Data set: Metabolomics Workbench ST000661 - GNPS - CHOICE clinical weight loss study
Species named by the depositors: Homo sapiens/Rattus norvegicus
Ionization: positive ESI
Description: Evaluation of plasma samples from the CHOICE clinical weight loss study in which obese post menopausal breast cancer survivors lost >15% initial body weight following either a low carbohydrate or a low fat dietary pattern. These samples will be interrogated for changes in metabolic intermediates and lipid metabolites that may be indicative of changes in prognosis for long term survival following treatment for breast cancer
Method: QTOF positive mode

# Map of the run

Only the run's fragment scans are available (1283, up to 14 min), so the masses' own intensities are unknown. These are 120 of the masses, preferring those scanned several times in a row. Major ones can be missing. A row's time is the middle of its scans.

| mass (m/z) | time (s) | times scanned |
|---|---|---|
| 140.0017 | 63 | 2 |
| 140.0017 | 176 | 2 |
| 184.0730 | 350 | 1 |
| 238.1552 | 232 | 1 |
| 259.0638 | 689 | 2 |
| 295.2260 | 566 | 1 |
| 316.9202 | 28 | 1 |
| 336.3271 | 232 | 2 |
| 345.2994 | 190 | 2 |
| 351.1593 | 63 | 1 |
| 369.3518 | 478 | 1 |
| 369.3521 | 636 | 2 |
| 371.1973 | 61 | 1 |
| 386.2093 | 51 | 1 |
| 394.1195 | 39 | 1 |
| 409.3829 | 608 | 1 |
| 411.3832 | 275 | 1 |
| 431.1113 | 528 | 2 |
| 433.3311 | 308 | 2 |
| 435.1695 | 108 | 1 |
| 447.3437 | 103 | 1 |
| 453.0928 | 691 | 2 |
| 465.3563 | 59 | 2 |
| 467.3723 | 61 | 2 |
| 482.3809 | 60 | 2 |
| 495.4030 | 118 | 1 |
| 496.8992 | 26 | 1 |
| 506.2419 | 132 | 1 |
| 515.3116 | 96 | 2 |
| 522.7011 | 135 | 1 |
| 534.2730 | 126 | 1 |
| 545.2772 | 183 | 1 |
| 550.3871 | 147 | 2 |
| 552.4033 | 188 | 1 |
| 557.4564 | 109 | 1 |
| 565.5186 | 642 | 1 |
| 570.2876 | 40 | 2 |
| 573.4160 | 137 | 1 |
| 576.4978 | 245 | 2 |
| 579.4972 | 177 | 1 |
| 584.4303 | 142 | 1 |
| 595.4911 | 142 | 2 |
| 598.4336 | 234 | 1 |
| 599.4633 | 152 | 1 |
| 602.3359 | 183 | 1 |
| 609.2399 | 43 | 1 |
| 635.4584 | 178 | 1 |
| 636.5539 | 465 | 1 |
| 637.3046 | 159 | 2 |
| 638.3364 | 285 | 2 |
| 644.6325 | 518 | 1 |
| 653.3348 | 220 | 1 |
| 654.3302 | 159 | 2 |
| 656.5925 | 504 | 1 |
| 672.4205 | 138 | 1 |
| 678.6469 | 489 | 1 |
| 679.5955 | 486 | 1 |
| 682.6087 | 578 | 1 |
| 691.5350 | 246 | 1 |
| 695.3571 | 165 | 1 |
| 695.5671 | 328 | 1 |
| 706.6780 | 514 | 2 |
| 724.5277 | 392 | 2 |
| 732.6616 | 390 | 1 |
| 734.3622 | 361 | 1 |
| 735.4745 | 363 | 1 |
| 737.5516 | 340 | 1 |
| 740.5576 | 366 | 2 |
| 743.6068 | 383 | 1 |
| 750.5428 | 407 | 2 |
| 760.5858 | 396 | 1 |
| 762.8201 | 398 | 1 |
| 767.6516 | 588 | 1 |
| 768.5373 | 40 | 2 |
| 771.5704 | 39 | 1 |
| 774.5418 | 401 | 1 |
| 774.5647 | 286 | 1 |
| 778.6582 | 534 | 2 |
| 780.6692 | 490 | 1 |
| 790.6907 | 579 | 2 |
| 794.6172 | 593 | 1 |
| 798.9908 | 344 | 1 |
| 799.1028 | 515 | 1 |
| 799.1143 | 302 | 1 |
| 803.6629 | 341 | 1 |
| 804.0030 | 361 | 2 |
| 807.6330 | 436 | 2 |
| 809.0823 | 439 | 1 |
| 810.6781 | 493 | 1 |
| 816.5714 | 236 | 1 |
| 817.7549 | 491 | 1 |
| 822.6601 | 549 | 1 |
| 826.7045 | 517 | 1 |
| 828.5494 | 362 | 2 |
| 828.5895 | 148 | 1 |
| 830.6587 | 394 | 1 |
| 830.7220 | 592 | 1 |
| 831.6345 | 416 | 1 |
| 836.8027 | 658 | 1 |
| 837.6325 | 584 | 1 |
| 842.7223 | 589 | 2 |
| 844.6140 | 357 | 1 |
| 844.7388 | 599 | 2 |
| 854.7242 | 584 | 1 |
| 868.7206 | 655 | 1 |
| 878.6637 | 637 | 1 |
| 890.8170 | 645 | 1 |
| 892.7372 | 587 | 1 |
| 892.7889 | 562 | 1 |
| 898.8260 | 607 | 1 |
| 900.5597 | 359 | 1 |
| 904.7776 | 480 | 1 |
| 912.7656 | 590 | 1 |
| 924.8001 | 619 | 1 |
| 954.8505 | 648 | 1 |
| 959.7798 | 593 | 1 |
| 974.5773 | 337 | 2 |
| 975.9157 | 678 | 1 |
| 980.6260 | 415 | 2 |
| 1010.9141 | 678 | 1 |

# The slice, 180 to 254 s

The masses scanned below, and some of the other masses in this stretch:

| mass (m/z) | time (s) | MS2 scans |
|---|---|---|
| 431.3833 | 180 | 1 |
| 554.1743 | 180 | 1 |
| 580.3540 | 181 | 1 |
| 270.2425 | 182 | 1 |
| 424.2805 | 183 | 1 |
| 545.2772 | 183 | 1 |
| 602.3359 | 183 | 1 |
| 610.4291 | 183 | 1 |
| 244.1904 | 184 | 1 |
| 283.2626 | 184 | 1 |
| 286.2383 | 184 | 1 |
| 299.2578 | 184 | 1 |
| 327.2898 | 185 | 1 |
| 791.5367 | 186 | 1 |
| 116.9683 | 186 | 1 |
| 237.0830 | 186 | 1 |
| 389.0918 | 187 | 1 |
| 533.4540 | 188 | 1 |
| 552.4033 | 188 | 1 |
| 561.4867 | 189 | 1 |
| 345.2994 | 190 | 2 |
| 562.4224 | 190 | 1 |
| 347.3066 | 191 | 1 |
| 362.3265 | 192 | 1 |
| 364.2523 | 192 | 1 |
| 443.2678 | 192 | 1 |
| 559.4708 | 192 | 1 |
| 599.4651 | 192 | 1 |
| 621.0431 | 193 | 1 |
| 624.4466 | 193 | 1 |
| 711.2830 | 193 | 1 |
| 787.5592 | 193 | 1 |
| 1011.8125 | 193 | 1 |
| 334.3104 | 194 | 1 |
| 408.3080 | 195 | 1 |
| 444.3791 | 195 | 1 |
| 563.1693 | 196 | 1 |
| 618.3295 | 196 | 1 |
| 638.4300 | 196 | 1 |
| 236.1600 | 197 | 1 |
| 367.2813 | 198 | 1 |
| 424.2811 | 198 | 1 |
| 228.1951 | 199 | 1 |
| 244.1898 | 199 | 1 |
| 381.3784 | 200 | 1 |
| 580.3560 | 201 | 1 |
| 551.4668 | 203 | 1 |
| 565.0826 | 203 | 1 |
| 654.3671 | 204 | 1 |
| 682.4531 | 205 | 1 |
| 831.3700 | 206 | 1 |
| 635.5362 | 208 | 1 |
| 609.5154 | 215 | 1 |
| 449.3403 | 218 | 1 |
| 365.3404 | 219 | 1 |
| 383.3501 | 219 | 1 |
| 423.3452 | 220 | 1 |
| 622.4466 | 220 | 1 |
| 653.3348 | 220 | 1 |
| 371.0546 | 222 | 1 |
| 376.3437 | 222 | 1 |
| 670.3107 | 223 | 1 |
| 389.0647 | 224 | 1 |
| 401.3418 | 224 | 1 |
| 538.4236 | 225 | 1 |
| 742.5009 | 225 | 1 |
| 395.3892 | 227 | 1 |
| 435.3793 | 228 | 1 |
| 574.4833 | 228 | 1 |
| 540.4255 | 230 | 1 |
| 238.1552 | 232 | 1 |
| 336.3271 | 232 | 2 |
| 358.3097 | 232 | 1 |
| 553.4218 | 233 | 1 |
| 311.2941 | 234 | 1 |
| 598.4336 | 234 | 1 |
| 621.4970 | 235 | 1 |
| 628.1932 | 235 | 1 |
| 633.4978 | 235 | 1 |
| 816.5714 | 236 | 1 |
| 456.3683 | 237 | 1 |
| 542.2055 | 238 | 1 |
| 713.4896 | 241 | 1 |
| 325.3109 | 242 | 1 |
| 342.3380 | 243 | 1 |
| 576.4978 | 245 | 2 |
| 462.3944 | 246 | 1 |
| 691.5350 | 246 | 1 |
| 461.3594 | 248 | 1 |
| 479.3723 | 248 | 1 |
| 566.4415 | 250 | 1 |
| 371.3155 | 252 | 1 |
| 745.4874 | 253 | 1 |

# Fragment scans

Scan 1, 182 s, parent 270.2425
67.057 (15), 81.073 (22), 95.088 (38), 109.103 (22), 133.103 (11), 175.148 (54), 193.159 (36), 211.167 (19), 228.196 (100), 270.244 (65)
Composition C16H32NO2+; not identified further. A better scan would help confirm this. Confidence 0.96.
Peak assignments:
270.244 C16H32NO2+ (precursor)
228.196 C13H26NO2+ loss of C3H6
193.159 C13H21O+
175.148 C13H19+

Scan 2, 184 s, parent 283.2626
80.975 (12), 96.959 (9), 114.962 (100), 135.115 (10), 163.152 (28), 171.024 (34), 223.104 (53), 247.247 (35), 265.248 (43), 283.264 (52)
Best ion formula, uncertain: C18H35O2+. May be an in-source fragment. Some main peaks are unassigned, so the spectrum may be mixed.

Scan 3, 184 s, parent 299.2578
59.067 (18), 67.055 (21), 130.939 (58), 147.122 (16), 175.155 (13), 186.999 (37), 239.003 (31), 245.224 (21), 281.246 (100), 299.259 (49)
Ion C18H35O3+, likely [M+H]+ of C18H34O3; structure open.

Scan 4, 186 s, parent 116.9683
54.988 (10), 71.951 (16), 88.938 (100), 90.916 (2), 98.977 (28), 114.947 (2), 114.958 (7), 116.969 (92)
Reads as inorganic or metal-containing ion. Confidence 0.80.

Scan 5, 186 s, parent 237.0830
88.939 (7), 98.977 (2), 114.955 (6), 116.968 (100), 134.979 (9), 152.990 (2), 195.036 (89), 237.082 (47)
Reads as inorganic or metal-containing ion. Confidence 0.93.

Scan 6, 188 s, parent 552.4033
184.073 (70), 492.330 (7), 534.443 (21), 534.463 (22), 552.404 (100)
Probably PC O-20:0, C28H58NO7P, as [M+H]+. Confidence 0.74.
Peak assignments:
552.404 C28H59NO7P+ (precursor)
184.073 C5H15NO4P+

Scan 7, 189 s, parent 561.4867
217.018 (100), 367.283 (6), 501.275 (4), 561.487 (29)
Best ion formula, uncertain: C36H65O4+. A better scan would help confirm this. Some main peaks are unassigned, so the spectrum may be mixed.

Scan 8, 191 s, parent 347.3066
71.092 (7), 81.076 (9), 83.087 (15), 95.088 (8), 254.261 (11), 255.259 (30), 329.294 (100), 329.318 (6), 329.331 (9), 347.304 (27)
Best ion formula, uncertain: C20H41O4+. The selected precursor is its M+2 isotope peak.

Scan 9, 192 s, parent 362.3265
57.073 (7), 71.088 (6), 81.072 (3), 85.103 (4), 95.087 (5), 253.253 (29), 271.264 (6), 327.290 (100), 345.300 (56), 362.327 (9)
Probably MG 17:0, C20H40O4, as [M+NH4]+. Confidence 0.83.
Peak assignments:
362.327 C20H44NO4+ (precursor)
345.300 C20H41O4+ loss of NH3
327.290 C20H39O3+ loss of H2O + NH3
271.264 C17H35O2+ loss of C3H9NO2
253.253 C17H33O+

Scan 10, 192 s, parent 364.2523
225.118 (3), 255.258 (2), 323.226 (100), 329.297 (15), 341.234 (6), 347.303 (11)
Ranked ion formulas (unconfirmed): C18H38NO4S+ 0.11.

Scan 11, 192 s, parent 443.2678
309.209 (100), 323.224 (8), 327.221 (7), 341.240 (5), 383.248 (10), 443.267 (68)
Ranked ion formulas (unconfirmed): C21H39N4O4S+ 0.11. Losses from the precursor: C2H4O2 to 383.248.

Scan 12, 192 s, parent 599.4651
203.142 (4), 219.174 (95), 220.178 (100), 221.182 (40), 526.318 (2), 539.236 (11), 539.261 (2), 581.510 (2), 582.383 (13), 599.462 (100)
Best ion formula, uncertain: C36H64NaO5+. This ion alone may not settle the call.

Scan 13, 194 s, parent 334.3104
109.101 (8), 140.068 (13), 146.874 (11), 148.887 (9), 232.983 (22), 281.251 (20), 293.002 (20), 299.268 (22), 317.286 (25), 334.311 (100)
Composition C22H40NO+; not identified further.

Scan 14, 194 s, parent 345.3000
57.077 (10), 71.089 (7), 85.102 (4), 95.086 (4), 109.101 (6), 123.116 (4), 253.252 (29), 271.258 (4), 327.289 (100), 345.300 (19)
Appears at about the same time as scan 9, and the two masses fit one molecule, C20H40O4, as [M+NH4]+ there and [M+H]+ here. A weak lead: MG 17:0, C20H40O4, [M+H]+. Confidence 0.62.
Peak assignments:
345.300 C20H41O4+ (precursor)
327.289 C20H39O3+ loss of H2O
253.252 C17H33O+ loss of C3H8O3
123.116 C9H15+
109.101 C8H13+
95.086 C7H11+
85.102 C6H13+

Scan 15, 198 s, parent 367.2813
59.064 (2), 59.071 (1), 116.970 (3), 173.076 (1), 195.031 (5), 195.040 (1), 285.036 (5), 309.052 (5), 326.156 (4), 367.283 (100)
Best ion formula, uncertain: C20H40NaO4+. This ion alone may not settle the call.

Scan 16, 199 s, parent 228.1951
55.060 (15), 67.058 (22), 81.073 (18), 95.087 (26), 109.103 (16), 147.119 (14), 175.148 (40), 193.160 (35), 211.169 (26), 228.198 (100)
Composition C13H26NO2+; not identified further. A better scan would help confirm this.

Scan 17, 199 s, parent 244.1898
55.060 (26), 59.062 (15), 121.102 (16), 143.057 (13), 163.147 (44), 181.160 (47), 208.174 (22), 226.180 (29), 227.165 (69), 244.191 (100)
Composition C13H26NO3+; not identified further. This ion alone may not settle the call. Confidence 0.93.
Peak assignments:
244.191 C13H26NO3+ (precursor)
227.165 C13H23O3+ loss of NH3
226.180 C13H24NO2+ loss of H2O
181.160 C12H21O+ loss of CH5NO2
163.147 C12H19+
121.102 C9H13+

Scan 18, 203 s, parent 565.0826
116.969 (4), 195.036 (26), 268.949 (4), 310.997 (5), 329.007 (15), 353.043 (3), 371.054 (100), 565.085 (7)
Ranked ion formulas (unconfirmed): C16H27N2O16P2+ 0.16.

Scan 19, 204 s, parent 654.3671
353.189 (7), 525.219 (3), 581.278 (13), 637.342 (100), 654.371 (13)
Ranked ion formulas (unconfirmed): C40H49FN3O4+ 0.09. Losses from the precursor: NH3 to 637.342.

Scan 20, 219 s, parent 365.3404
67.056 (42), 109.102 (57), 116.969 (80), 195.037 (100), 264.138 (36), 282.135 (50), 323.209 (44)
Composition C24H45O2+; not identified further. This ion alone may not settle the call.

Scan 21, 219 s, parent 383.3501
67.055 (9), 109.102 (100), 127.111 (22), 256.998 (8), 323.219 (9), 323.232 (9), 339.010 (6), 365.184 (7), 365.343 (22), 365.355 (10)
Composition C24H47O3+; not identified further. Confidence 1.00.
Peak assignments:
365.343 C24H45O2+ loss of H2O
127.111 C8H15O+
109.102 C8H13+
67.055 C5H7+

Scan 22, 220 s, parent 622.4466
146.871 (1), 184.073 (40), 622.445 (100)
Best ion formula, uncertain: C32H65NO8P+. Confidence 0.81.
Peak assignments:
622.445 C32H65NO8P+ (precursor)
184.073 C5H15NO4P+

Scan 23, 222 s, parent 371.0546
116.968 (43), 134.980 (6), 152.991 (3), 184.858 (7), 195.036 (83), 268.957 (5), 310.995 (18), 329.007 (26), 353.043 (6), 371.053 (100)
Reads as metal adduct ion. Confidence 0.78.

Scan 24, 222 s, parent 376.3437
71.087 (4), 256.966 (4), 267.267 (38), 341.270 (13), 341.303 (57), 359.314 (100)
Ion C21H46NO4+, likely [M+NH4]+ of C21H42O4; structure open. Confidence 0.97.
Peak assignments:
359.314 C21H43O4+ loss of NH3
267.267 C18H35O+

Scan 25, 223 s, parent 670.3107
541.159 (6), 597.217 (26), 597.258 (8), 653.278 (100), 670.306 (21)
Ranked ion formulas (unconfirmed): C32H48NO14+ 0.09.

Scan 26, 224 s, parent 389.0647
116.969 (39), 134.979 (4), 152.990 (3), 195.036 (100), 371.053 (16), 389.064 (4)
The ion at 195.036 would be the monomer if this is a proton-bound dimer. Losses from the precursor: H2O to 371.053.

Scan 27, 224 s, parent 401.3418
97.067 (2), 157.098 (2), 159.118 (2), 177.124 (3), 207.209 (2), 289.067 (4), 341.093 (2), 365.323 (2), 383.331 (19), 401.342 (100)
Composition C27H45O2+; not identified further. Confidence 1.00.
Chance of each structure for C27H44O2 [M+H]+:
0.27 alfacalcidol, C=C1C(=CC=C2CCCC3(C)C2CCC3C(C)CCCC(C)C)CC(O)CC1O
0.09 7-Dehydrocholesterol 5,6-oxide, CC(C)CCCC(C)C1CCC2C3=CC4OC45CC(O)CCC5(C)C3CCC21C
0.05 cholesta-5,7-dien-3beta,25-diol, CC(CCCC(C)(C)O)C1CCC2C3=CC=C4CC(O)CCC4(C)C3CCC21C
0.04 cholesta-5,7-dien-3beta,4beta-diol, CC(C)CCCC(C)C1CCC2C3=CC=C4C(O)C(O)CCC4(C)C3CCC21C
0.55 something else
Peak assignments:
401.342 C27H45O2+ (precursor)
383.331 C27H43O+ loss of H2O
365.323 C27H41+ loss of 2 H2O
159.118 C12H15+

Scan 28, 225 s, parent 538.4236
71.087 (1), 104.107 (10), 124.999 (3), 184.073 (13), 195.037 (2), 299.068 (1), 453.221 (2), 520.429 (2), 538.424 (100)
A weak lead: LPC O-20:0, C28H60NO6P, [M+H]+. Confidence 0.66.
Peak assignments:
538.424 C28H61NO6P+ (precursor)
184.073 C5H15NO4P+
124.999 C2H6O4P+
104.107 C5H14NO+
71.087 C5H11+

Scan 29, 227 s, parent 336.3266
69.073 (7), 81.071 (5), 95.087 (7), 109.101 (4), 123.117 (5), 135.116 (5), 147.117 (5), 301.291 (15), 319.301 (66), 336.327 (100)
Best ion formula, uncertain: C22H42NO+. Confidence 0.88.
Peak assignments:
336.327 C22H42NO+ (precursor)
319.301 C22H39O+ loss of NH3
301.291 C22H37+ loss of H2O + NH3
147.117 C11H15+
135.116 C10H15+
123.117 C9H15+
109.101 C8H13+

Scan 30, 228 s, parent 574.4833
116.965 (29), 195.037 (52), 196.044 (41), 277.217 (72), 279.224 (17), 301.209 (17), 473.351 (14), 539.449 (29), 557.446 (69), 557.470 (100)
Composition C36H64NO4+; not identified further. A better scan would help confirm this.

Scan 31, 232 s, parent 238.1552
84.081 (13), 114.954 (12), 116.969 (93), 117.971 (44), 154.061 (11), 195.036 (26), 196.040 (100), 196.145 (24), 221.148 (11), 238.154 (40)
Losses from the precursor: C2H2O to 196.145. Small ions: 154.061 C6H8N3O2+, 84.081 C5H10N+.

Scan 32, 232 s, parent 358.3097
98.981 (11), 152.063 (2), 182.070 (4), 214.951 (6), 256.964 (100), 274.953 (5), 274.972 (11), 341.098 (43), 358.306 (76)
Best ion formula, uncertain: C22H41NNaO+. This ion alone may not settle the call. Some main peaks are unassigned, so the spectrum may be mixed.

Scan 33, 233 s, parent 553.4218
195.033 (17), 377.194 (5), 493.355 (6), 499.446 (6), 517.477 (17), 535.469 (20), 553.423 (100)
Best ion formula, uncertain: C31H57N2O6+. This ion alone may not settle the call.

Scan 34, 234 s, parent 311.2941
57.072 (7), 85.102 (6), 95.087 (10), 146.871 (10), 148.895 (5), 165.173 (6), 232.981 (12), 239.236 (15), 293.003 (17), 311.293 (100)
Composition C20H39O2+; not identified further. A better scan would help confirm this.

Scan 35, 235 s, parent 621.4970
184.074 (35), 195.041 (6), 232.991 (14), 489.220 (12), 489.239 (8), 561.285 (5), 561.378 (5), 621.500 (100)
[M+H]+ of SM 28:0;O2, C33H69N2O6P (rule-based lipid annotation). Sum composition; the individual chains are not resolved.
Peak assignments:
621.500 C33H70N2O6P+ (precursor)
184.074 C5H15NO4P+

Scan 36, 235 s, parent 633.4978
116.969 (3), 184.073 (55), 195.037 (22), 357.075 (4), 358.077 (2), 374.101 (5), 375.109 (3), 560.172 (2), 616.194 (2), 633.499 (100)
sphingomyelin; SM 29:1;O2; C34H69N2O6P; [M+H]+.
Peak assignments:
633.499 C34H70N2O6P+ (precursor)
184.073 C5H15NO4P+

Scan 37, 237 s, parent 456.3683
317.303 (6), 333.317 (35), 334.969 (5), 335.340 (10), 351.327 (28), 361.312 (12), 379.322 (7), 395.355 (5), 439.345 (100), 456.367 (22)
Best ion formula, uncertain: C26H50NO5+. Confidence 0.53.
Chance of each structure for C26H46O5 [M+NH4]+:
0.17 CCCCCCCCCCCCCCCCCC=C1CC(CO)(COC(C)=O)OC1=O
0.83 something else
Peak assignments:
456.367 C26H50NO5+ (precursor)
439.345 C26H47O5+ loss of NH3
395.355 C25H47O3+ loss of CH3NO2
379.322 C24H43O3+ loss of C2H7NO2
361.312 C24H41O2+
351.327 C23H43O2+
333.317 C23H41O+

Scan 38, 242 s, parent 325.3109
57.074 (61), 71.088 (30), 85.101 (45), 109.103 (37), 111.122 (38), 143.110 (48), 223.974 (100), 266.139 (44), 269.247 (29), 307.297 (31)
Small ions: 85.101 C6H13+.

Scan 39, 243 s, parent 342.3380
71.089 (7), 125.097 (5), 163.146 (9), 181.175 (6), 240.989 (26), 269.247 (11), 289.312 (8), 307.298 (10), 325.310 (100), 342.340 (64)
Ranked ion formulas (unconfirmed): C21H44NO2+ 0.68. Top candidate: [M+H]+ of C21H43NO2. Assuming C21H44NO2+: fragments: 325.310 C21H41O2+, 269.247 C17H33O2+, 125.097 C8H13O+.

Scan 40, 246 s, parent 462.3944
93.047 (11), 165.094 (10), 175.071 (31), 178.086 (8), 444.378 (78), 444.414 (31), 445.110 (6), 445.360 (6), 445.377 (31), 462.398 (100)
Composition C29H52NO3+; not identified further. A better scan would help confirm this.

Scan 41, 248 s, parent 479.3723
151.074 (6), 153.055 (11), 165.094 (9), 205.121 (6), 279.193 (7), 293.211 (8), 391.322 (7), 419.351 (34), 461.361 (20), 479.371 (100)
Ion C29H51O5+, likely [M+H]+ of C29H50O5; structure open. Confidence 0.82.
Peak assignments:
479.371 C29H51O5+ (precursor)
461.361 C29H49O4+ loss of H2O
419.351 C27H47O3+ loss of C2H4O2
391.322 C25H43O3+ loss of C4H8O2
293.211 C18H29O3+
153.055 C8H9O3+

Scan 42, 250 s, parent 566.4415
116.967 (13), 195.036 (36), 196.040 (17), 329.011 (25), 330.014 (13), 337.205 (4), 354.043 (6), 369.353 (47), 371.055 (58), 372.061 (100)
Best ion formula, uncertain: C33H60NO6+. A better scan would help confirm this. Some main peaks are unassigned, so the spectrum may be mixed.

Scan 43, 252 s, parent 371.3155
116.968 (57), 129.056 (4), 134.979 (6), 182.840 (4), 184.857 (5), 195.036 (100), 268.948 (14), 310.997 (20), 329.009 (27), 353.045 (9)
Composition C22H43O4+; not identified further. A better scan would help confirm this. Some main peaks are unassigned, so the spectrum may be mixed.

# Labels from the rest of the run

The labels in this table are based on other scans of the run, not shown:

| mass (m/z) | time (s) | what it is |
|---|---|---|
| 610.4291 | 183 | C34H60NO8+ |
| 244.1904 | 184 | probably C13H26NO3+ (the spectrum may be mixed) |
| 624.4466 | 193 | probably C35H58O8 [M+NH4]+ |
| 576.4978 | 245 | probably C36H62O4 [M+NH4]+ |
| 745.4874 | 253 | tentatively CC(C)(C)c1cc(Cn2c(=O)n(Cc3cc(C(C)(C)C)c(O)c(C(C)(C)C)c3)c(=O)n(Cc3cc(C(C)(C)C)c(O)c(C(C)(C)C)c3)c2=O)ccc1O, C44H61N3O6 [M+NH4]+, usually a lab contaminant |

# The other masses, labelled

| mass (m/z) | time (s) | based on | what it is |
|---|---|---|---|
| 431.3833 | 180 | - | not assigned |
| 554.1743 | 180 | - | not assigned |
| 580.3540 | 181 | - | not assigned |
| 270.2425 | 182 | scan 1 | probably C16H32NO2+ |
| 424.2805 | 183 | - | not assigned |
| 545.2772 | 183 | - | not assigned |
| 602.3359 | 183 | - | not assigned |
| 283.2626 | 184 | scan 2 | tentatively C18H35O2+ (the spectrum may be mixed) |
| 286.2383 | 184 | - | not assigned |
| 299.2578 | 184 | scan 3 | probably C18H34O3 [M+H]+ |
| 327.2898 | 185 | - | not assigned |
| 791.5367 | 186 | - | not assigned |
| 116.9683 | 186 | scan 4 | probably an inorganic or metal-containing ion |
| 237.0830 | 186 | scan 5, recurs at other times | probably an inorganic or metal-containing ion (perhaps background, or a peak's tail) |
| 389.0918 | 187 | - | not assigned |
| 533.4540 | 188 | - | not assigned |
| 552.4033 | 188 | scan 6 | likely PC O-20:0, C28H58NO7P [M+H]+ |
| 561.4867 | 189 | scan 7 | tentatively C36H65O4+ (the spectrum may be mixed) |
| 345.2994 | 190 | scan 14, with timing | probably [M+H]+ of the molecule that gives 362.3265 (likely MG 17:0) |
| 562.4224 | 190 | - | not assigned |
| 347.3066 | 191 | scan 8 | perhaps an isotope peak of C20H41O4+ |
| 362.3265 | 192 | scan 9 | likely MG 17:0, C20H40O4 [M+NH4]+ |
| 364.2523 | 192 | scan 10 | not assigned |
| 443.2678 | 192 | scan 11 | not assigned |
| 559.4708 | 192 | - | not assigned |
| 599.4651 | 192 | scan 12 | tentatively C36H64NaO5+ |
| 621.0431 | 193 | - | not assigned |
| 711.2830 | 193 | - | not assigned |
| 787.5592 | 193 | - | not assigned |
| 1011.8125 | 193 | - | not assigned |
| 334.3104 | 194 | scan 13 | probably C22H40NO+ |
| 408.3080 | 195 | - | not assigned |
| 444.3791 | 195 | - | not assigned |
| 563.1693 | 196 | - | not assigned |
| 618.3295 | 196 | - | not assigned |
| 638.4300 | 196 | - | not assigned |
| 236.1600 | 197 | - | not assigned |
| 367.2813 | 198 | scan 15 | tentatively C20H40NaO4+ |
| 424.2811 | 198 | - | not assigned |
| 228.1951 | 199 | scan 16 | probably C13H26NO2+ |
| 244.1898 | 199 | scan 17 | probably C13H26NO3+ |
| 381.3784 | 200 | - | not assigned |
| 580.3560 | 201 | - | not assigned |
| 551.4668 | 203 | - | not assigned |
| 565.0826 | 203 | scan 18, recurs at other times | not assigned (perhaps background, or a peak's tail) |
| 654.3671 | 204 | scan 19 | not assigned |
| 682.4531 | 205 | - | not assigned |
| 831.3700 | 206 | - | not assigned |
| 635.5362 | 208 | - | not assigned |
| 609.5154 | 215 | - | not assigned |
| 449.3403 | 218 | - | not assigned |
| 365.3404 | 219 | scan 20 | probably C24H45O2+ |
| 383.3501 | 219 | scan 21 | C24H47O3+ |
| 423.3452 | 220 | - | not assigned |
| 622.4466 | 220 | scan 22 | tentatively C32H65NO8P+ |
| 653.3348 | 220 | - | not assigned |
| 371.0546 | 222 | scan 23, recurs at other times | probably a metal adduct ion (perhaps background, or a peak's tail) |
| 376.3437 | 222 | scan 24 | probably C21H42O4 [M+NH4]+ |
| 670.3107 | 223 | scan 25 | not assigned |
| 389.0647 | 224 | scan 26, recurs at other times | not assigned (perhaps background, or a peak's tail) |
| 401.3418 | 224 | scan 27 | C27H45O2+ |
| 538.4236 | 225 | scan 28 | tentatively LPC O-20:0, C28H60NO6P [M+H]+ |
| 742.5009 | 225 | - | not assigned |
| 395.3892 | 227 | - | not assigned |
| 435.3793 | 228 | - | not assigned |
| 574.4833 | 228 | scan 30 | probably C36H64NO4+ |
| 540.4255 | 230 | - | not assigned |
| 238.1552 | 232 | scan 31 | not assigned |
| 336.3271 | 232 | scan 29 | tentatively C22H42NO+ |
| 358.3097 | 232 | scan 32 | tentatively C22H41NNaO+ (the spectrum may be mixed) |
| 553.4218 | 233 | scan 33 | tentatively C31H57N2O6+ |
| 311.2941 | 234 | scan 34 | probably C20H39O2+ |
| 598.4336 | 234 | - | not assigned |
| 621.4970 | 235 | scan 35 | SM 28:0;O2, C33H69N2O6P [M+H]+ |
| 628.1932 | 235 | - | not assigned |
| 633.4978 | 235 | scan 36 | SM 29:1;O2, C34H69N2O6P [M+H]+ |
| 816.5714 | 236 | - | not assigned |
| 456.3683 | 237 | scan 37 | tentatively C26H50NO5+ |
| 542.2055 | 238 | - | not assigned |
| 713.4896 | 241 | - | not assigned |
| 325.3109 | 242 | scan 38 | not assigned |
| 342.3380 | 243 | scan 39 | not assigned |
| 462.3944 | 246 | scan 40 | probably C29H52NO3+ |
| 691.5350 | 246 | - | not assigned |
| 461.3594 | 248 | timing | probably [M+H-H2O]+ of the molecule that gives 479.3723 (C29H50O5) |
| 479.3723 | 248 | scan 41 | probably C29H50O5 [M+H]+ |
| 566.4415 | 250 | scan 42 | tentatively C33H60NO6+ (the spectrum may be mixed) |
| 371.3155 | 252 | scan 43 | probably C22H43O4+ (the spectrum may be mixed) |

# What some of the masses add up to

- At 192 s, 2 masses probably come from one molecule, likely MG 17:0 (C20H40O4): 362.3265 [M+NH4]+ and 345.2994 [M+H]+.
- At 248 s, 2 masses probably come from one molecule, C29H50O5: 479.3723 [M+H]+ and 461.3594 [M+H-H2O]+.